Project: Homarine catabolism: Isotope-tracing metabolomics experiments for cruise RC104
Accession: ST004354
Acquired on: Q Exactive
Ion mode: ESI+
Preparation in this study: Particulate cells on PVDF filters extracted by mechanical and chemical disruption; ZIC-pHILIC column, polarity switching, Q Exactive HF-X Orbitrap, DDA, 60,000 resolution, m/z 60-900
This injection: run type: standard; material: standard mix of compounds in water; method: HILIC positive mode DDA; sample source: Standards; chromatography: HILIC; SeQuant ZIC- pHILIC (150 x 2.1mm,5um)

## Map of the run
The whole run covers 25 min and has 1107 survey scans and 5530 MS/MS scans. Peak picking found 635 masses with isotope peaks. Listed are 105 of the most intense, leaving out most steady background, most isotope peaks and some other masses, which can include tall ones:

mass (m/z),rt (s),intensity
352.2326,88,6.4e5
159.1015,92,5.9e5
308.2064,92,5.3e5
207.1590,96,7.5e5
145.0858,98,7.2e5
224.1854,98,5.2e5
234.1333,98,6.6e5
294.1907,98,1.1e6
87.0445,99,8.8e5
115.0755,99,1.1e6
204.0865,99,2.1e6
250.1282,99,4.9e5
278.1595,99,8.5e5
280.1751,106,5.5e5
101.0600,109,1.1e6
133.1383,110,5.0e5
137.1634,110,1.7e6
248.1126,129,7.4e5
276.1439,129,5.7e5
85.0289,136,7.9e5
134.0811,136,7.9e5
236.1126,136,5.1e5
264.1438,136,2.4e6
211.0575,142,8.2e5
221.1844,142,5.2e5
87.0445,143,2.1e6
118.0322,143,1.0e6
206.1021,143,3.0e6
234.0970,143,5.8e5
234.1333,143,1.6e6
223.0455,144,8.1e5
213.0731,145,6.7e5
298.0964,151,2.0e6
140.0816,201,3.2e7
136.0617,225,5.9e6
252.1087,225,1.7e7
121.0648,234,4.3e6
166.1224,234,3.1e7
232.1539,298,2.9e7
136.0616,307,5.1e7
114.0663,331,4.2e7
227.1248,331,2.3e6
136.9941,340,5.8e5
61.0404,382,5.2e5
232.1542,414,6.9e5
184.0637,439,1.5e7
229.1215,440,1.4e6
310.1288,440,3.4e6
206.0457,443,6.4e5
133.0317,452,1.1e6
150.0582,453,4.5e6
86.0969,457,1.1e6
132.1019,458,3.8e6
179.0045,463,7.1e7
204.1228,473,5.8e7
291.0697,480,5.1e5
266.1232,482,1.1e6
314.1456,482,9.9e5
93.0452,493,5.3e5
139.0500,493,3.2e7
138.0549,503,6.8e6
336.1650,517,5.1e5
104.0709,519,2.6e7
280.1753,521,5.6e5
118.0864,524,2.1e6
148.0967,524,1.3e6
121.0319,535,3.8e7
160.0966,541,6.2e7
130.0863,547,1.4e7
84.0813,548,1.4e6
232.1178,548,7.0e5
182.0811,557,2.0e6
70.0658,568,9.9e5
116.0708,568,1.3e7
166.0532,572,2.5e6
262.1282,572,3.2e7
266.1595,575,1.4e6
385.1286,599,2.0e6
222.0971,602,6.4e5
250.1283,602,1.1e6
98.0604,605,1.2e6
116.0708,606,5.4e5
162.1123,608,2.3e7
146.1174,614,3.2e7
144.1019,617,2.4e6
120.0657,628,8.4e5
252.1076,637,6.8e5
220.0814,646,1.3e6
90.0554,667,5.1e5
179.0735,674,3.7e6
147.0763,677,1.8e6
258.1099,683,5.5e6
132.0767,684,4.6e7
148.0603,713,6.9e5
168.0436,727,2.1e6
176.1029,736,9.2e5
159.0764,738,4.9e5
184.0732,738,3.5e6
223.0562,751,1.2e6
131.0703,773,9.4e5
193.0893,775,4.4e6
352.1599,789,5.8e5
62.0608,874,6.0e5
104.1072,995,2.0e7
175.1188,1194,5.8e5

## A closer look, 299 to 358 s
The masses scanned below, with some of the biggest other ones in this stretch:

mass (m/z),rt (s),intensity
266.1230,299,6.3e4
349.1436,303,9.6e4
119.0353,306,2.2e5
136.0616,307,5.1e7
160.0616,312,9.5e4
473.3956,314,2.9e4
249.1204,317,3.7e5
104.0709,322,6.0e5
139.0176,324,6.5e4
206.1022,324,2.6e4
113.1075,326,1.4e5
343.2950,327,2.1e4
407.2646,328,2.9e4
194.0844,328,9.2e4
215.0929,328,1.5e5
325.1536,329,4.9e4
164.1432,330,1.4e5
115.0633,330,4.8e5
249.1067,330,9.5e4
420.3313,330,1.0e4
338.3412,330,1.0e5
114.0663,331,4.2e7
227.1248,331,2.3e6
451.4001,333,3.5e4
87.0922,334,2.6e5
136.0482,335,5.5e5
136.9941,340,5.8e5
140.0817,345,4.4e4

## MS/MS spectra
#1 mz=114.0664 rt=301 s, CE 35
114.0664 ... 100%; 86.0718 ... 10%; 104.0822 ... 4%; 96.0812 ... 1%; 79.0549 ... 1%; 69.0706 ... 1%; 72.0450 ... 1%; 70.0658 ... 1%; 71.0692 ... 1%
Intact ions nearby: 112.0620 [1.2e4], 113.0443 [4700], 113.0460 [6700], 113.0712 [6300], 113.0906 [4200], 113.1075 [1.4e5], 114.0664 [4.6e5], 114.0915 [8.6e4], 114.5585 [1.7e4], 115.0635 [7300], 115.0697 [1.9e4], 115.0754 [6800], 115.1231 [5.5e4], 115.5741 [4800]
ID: Tentatively Creatinine, CN1CC(=O)NC1=N or a related isomer (C4H7N3O, [M+H]+). (p = 0.53). Likely class: Carboxylic acids and derivatives.
Annotated peaks: 114.0664 C4H8N3O+ precursor; 86.0718 C3H8N3+ loss of CO; 72.0450 C3H6NO+ loss of CH2N2
Ranked candidates: Creatinine, CN1CC(=O)NC1=N as [M+H]+ (0.27); Creatine, CN(CC(=O)O)C(=N)N as [M+H-H2O]+ (0.07); something else (0.66)

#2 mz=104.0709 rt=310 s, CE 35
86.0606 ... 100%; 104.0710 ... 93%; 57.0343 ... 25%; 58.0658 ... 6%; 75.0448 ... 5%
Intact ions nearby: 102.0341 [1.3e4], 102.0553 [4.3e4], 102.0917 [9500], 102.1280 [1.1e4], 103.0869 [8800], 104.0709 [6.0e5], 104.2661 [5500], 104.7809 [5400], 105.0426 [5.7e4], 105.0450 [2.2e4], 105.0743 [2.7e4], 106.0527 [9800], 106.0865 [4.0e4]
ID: Likely 3-aminoisobutanoic acid, CC(CN)C(=O)O (C4H9NO2, [M+H]+). (p = 0.80).
Annotated peaks: 104.0710 C4H10NO2+ precursor; 86.0606 C4H8NO+ loss of H2O; 75.0448 C3H7O2+ loss of CH3N; 58.0658 C3H8N+ loss of CH2O2; 57.0343 C3H5O+ loss of CH5NO
Ranked candidates for C4H9NO2 [M+H]+: 3-aminoisobutanoic acid, CC(CN)C(=O)O (0.80); something else (0.20)

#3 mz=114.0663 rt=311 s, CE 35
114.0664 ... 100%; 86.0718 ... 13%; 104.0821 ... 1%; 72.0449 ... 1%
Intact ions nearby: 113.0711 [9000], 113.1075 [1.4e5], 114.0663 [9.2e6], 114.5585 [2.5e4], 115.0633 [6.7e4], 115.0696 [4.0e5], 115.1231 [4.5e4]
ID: Likely Creatinine, CN1CC(=O)NC1=N (C4H7N3O, [M+H]+). (p = 0.71).
Annotated peaks: 114.0664 C4H8N3O+ precursor; 86.0718 C3H8N3+ loss of CO; 72.0449 C3H6NO+ loss of CH2N2
Ranked candidates: Creatinine, CN1CC(=O)NC1=N as [M+H]+ (0.71); Creatine, CN(CC(=O)O)C(=N)N as [M+H-H2O]+ (0.05); something else (0.24)

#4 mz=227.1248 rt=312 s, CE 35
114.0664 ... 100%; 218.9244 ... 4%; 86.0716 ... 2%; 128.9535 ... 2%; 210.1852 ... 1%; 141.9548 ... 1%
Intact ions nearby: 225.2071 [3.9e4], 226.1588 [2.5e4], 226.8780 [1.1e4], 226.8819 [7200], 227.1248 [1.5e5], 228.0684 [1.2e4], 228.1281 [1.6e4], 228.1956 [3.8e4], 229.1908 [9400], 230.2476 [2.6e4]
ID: Appears at about the same time as scan 3, and together they fit one molecule, C4H7N3O, as [M+H]+ there and [2M+H]+ here. The ion is then C8H15N6O2+.
Annotated peaks: 114.0664 C4H8N3O+ loss of C4H7N3O

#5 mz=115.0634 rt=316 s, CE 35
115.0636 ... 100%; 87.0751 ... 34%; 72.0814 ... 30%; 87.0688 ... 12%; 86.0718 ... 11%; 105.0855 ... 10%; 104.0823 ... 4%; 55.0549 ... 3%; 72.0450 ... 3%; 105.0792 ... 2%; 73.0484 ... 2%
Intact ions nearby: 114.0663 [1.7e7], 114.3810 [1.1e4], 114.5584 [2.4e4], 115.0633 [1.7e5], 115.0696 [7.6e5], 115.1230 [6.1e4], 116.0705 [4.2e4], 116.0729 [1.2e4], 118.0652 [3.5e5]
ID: Neutral losses: CO to 87.0688. By mass alone: 72.0450 C3H6NO+. The spectrum may be mixed.

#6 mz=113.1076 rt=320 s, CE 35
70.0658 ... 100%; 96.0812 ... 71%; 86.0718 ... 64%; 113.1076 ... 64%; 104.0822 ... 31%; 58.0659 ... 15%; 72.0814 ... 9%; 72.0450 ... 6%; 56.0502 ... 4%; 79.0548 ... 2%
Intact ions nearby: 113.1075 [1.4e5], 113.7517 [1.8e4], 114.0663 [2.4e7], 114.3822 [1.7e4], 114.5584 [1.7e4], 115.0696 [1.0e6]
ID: Ion formula C6H13N2+; adduct and structure open. (p = 0.99).
Annotated peaks: 113.1076 C6H13N2+ precursor; 96.0812 C6H10N+ loss of NH3; 72.0814 C4H10N+ loss of C2H3N; 70.0658 C4H8N+ loss of C2H5N; 58.0659 C3H8N+ loss of C3H5N
Ranked candidates: N-acetylputrescine, CC(=O)NCCCCN as [M+H-H2O]+ (0.26); 2,4,5-trimethyl-2,3-dihydro-1H-imidazole, CC1=C(C)NC(C)N1 as [M+H]+ (0.06); 5,6-dimethyl-1,2,3,6-tetrahydropyrazine, CC1=NCCNC1C as [M+H]+ (0.03); 1-[(2R)-pyrrolidin-2-yl]ethanimine, CC(=N)C1CCCN1 as [M+H]+ (0.03); something else (0.62)

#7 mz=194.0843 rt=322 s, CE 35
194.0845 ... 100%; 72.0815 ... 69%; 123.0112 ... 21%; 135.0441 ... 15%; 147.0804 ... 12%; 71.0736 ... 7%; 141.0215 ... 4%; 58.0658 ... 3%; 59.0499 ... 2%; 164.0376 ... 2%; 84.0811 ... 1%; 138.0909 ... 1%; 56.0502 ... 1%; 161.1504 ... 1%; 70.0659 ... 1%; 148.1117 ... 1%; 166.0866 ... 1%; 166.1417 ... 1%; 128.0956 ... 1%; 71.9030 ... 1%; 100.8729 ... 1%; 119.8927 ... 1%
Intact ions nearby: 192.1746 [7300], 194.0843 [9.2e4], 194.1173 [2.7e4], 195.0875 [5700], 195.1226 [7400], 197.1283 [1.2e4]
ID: Best ion formula, uncertain: C7H16NO3S+. (p = 0.77).
Annotated peaks: 194.0845 C7H16NO3S+ precursor; 123.0112 C3H7O3S+ loss of C4H9N; 72.0815 C4H10N+ loss of C3H6O3S; 58.0658 C3H8N+ loss of C4H8O3S

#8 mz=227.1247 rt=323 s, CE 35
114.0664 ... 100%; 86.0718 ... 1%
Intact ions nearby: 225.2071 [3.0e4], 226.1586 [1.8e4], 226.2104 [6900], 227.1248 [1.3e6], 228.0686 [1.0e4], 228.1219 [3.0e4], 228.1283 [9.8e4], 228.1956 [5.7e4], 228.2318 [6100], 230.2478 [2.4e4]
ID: Appears at about the same time as scan 3, and together they fit one molecule, C4H7N3O, as [M+H]+ there and [2M+H]+ here. The ion is then C8H15N6O2+.
Annotated peaks: 114.0664 C4H8N3O+ loss of C4H7N3O

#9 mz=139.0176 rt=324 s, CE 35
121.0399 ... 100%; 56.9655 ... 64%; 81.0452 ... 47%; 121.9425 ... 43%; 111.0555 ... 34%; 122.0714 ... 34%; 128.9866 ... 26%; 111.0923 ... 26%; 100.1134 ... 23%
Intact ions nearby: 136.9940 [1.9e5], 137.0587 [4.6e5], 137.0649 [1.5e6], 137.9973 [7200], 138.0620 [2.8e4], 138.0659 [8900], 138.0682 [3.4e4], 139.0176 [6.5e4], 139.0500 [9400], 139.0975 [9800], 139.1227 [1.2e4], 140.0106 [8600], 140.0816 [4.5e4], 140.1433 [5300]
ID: Unassigned.

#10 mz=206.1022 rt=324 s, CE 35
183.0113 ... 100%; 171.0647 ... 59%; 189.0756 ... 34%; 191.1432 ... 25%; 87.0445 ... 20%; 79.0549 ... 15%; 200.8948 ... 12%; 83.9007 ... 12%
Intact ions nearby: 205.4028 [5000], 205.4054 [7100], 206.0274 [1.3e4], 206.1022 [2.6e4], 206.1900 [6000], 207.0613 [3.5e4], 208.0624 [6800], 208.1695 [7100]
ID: Best ion formula, uncertain: C8H16NO5+.

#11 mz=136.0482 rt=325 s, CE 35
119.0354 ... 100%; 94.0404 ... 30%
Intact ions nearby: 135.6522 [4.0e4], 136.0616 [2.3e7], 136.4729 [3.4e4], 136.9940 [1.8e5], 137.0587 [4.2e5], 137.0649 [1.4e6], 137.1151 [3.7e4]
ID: This mass peaks at the same time as that of scan 3, and together they fit one molecule, C4H7N3O, as [M+H]+ there and [M+Na]+ here. So this ion is probably C4H7N3NaO+.

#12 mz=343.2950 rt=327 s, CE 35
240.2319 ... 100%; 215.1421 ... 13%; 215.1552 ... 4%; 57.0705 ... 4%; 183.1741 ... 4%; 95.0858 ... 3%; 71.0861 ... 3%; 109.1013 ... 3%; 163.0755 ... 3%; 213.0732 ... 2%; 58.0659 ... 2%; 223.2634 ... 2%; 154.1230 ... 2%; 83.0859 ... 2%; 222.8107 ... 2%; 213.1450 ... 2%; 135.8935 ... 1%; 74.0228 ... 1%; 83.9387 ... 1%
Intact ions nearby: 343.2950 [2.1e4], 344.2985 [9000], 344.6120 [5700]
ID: Ion formula C19H39N2O3+; adduct and structure open.

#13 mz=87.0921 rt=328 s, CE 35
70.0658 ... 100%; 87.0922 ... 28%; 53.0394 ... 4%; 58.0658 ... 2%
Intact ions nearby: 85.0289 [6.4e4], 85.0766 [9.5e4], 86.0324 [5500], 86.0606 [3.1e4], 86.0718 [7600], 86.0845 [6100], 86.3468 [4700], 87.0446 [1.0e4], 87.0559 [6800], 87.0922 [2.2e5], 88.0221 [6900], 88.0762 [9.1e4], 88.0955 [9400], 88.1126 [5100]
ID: Likely formula C4H10N2 ([M+H]+, ion C4H11N2+). (p = 0.85).
Annotated peaks: 87.0922 C4H11N2+ precursor; 70.0658 C4H8N+ loss of NH3
Ranked candidates for C4H10N2 [M+H]+: 2-methylprop-1-ene-1,1-diamine, CC(C)=C(N)N (0.11); 1-imino-2-methylpropan-2-amine, CC(C)(N)C=N (0.04); but-3-ene-1,1-diamine, C=CCC(N)N (0.04); 2-(methylideneamino)propan-2-amine, C=NC(C)(C)N (0.04); pyrrolidin-3-amine, NC1CCNC1 (0.03); something else (0.74)

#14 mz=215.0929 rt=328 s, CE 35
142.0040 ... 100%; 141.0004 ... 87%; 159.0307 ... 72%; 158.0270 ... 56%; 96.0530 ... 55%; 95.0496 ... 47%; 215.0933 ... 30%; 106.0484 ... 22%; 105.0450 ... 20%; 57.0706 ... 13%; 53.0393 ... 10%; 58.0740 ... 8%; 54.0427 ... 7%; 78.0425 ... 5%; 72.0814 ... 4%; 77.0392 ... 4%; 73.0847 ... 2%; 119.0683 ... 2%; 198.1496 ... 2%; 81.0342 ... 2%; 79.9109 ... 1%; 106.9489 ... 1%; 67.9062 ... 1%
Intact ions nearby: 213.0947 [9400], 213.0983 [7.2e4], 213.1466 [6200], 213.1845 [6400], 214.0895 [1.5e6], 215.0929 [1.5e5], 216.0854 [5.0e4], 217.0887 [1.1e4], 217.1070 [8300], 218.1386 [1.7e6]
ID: Neutral losses: C4H8 to 159.0307. By mass alone: 105.0450 C6H5N2+, 95.0496 C6H7O+.

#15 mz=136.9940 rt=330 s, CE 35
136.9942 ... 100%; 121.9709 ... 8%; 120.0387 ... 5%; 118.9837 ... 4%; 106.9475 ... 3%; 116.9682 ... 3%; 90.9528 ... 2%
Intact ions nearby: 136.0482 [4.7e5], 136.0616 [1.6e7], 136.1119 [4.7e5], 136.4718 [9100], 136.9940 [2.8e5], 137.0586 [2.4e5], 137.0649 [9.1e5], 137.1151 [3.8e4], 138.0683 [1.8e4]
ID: Reads as inorganic or metal-containing ion. (p = 0.80) The spectrum may be mixed.

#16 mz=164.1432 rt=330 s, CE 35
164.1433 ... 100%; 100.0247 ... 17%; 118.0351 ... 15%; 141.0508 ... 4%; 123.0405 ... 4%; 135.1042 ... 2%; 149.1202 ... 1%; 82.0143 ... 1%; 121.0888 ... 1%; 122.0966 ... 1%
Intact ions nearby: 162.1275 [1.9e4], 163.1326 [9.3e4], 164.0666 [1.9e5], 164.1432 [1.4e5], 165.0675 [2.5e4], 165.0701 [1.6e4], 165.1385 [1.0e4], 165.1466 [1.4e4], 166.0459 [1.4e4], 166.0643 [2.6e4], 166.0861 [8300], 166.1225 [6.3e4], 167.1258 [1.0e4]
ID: Best ion formula, uncertain: C11H18N+. This spectrum alone may not be enough to confirm it. The spectrum may be mixed.

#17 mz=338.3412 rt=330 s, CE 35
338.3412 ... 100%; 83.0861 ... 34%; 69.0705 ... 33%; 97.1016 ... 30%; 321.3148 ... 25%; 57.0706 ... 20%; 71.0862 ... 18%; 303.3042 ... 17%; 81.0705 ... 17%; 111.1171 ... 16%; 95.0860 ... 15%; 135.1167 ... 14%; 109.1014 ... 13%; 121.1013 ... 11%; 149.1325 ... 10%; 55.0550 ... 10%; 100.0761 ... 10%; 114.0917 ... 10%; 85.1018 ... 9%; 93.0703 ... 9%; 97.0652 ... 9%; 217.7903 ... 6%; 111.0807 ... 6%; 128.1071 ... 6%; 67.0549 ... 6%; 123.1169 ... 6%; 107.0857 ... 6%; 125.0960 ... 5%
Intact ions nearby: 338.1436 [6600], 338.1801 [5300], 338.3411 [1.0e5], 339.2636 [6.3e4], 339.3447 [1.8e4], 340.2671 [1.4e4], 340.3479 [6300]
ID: Probably FA 22:1 amide, C22H43NO, as [M+H]+. (p = 0.85).
Annotated peaks: 338.3412 C22H44NO+ precursor; 149.1325 C11H17+; 135.1167 C10H15+; 128.1071 C7H14NO+; 125.0960 C8H13O+; 123.1169 C9H15+; 121.1013 C9H13+; 114.0917 C6H12NO+; 111.1171 C8H15+; 111.0807 C7H11O+; 109.1014 C8H13+; 107.0857 C8H11+; 100.0761 C5H10NO+; 97.1016 C7H13+; 97.0652 C6H9O+; 95.0860 C7H11+; 93.0703 C7H9+; 85.1018 C6H13+; 83.0861 C6H11+; 81.0705 C6H9+; 71.0862 C5H11+; 69.0705 C5H9+; 67.0549 C5H7+; 57.0706 C4H9+; 55.0550 C4H7+

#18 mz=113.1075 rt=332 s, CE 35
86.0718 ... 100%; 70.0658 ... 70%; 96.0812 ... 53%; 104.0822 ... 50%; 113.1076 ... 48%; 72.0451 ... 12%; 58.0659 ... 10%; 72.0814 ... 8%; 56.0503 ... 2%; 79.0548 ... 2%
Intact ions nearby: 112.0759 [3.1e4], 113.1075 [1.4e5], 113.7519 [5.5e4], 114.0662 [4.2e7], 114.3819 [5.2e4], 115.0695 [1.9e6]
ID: Ion formula C6H13N2+; adduct and structure open.

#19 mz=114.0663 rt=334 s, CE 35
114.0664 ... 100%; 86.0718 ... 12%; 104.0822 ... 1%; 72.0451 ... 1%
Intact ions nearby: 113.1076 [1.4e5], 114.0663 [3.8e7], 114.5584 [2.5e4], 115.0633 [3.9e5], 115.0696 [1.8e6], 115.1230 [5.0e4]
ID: Ion formula C4H8N3O+; adduct and structure open. May be an in-source fragment. (p = 1.00).
Annotated peaks: 114.0664 C4H8N3O+ precursor; 86.0718 C3H8N3+ loss of CO; 72.0451 C3H6NO+ loss of CH2N2

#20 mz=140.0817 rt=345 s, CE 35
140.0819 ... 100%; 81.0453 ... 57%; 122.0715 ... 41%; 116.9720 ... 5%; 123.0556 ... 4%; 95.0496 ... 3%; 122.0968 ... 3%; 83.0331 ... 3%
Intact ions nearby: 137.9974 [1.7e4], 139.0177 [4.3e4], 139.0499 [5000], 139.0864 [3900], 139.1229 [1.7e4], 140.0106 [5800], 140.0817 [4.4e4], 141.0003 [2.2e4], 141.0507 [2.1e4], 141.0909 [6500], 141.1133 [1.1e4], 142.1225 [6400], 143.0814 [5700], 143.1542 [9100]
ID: Likely 4-Amino-5-hydroxymethyl-2-methylpyrimidine, Cc1ncc(CO)c(=N)[nH]1 (C6H9N3O, [M+H]+). (p = 0.79). Likely class: Diazines.
Annotated peaks: 140.0819 C6H10N3O+ precursor; 123.0556 C6H7N2O+ loss of NH3; 122.0715 C6H8N3+ loss of H2O; 81.0453 C4H5N2+ loss of C2H5NO
Ranked candidates for C6H9N3O [M+H]+: 4-Amino-5-hydroxymethyl-2-methylpyrimidine, Cc1ncc(CO)c(=N)[nH]1 (0.79); something else (0.21)

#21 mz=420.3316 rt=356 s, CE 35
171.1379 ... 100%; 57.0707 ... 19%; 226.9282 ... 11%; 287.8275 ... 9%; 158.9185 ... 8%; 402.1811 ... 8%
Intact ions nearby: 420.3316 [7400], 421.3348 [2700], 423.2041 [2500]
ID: Tentatively Triethylene glycol bis(2-ethylhexanoate), CCCCC(CC)C(=O)OCCOCCOCCOC(=O)C(CC)CCCC or a related isomer (C22H42O6, [M+NH4]+). (p = 0.55).
Annotated peaks: 171.1379 C10H19O2+; 57.0707 C4H9+
Ranked candidates for C22H42O6 [M+NH4]+: Triethylene glycol bis(2-ethylhexanoate), CCCCC(CC)C(=O)OCCOCCOCCOC(=O)C(CC)CCCC (0.17); 2-[2-[2-(2-ethylhexanoyloxy)ethoxy]ethoxy]ethyl octanoate, CCCCCCCC(=O)OCCOCCOCCOC(=O)C(CC)CCCC (0.04); something else (0.79)

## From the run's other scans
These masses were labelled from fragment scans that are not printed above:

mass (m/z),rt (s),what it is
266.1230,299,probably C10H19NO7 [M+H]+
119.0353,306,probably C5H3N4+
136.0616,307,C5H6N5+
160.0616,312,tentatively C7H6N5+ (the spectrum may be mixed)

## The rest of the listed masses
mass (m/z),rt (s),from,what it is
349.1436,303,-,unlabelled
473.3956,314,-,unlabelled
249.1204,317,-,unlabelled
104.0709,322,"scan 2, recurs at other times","likely 3-aminoisobutanoic acid, C4H9NO2 [M+H]+ (perhaps background, or a peak's tail)"
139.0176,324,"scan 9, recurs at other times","unlabelled (perhaps background, or a peak's tail)"
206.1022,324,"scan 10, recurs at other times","tentatively C8H16NO5+ (perhaps background, or a peak's tail)"
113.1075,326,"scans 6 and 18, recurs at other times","C6H13N2+ (perhaps background, or a peak's tail)"
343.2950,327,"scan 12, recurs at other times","probably C19H39N2O3+ (perhaps background, or a peak's tail)"
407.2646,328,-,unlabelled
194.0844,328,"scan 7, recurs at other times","tentatively C7H16NO3S+ (perhaps background, or a peak's tail)"
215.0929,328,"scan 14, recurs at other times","unlabelled (perhaps background, or a peak's tail)"
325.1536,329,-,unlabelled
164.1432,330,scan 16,tentatively C11H18N+ (the spectrum may be mixed)
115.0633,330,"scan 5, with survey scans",probably an isotope peak of 114.0663
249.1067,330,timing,probably [2M+Na]+ of the molecule that gives 114.0663 (likely Creatinine)
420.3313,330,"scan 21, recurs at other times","tentatively Triethylene glycol bis(2-ethylhexanoate) or an isomer, C22H42O6 [M+NH4]+, usually a lab contaminant (perhaps background, or a peak's tail)"
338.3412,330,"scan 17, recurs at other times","likely FA 22:1 amide, C22H43NO [M+H]+, usually a lab contaminant (perhaps background, or a peak's tail)"
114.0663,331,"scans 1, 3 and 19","likely Creatinine, C4H7N3O [M+H]+"
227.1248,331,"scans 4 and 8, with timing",probably [2M+H]+ of the molecule that gives 114.0663 (likely Creatinine)
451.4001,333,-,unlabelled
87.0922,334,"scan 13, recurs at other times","probably C4H10N2 [M+H]+ (perhaps background, or a peak's tail)"
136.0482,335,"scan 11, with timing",probably [M+Na]+ of the molecule that gives 114.0663 (likely Creatinine)
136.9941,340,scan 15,probably an inorganic or metal-containing ion
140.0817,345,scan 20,"likely 4-Amino-5-hydroxymethyl-2-methylpyrimidine, C6H9N3O [M+H]+"

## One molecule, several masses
- At 331 s, 4 masses probably come from one molecule, likely Creatinine (C4H7N3O): 114.0663 [M+H]+, 136.0482 [M+Na]+, 227.1248 [2M+H]+ and 249.1067 [2M+Na]+.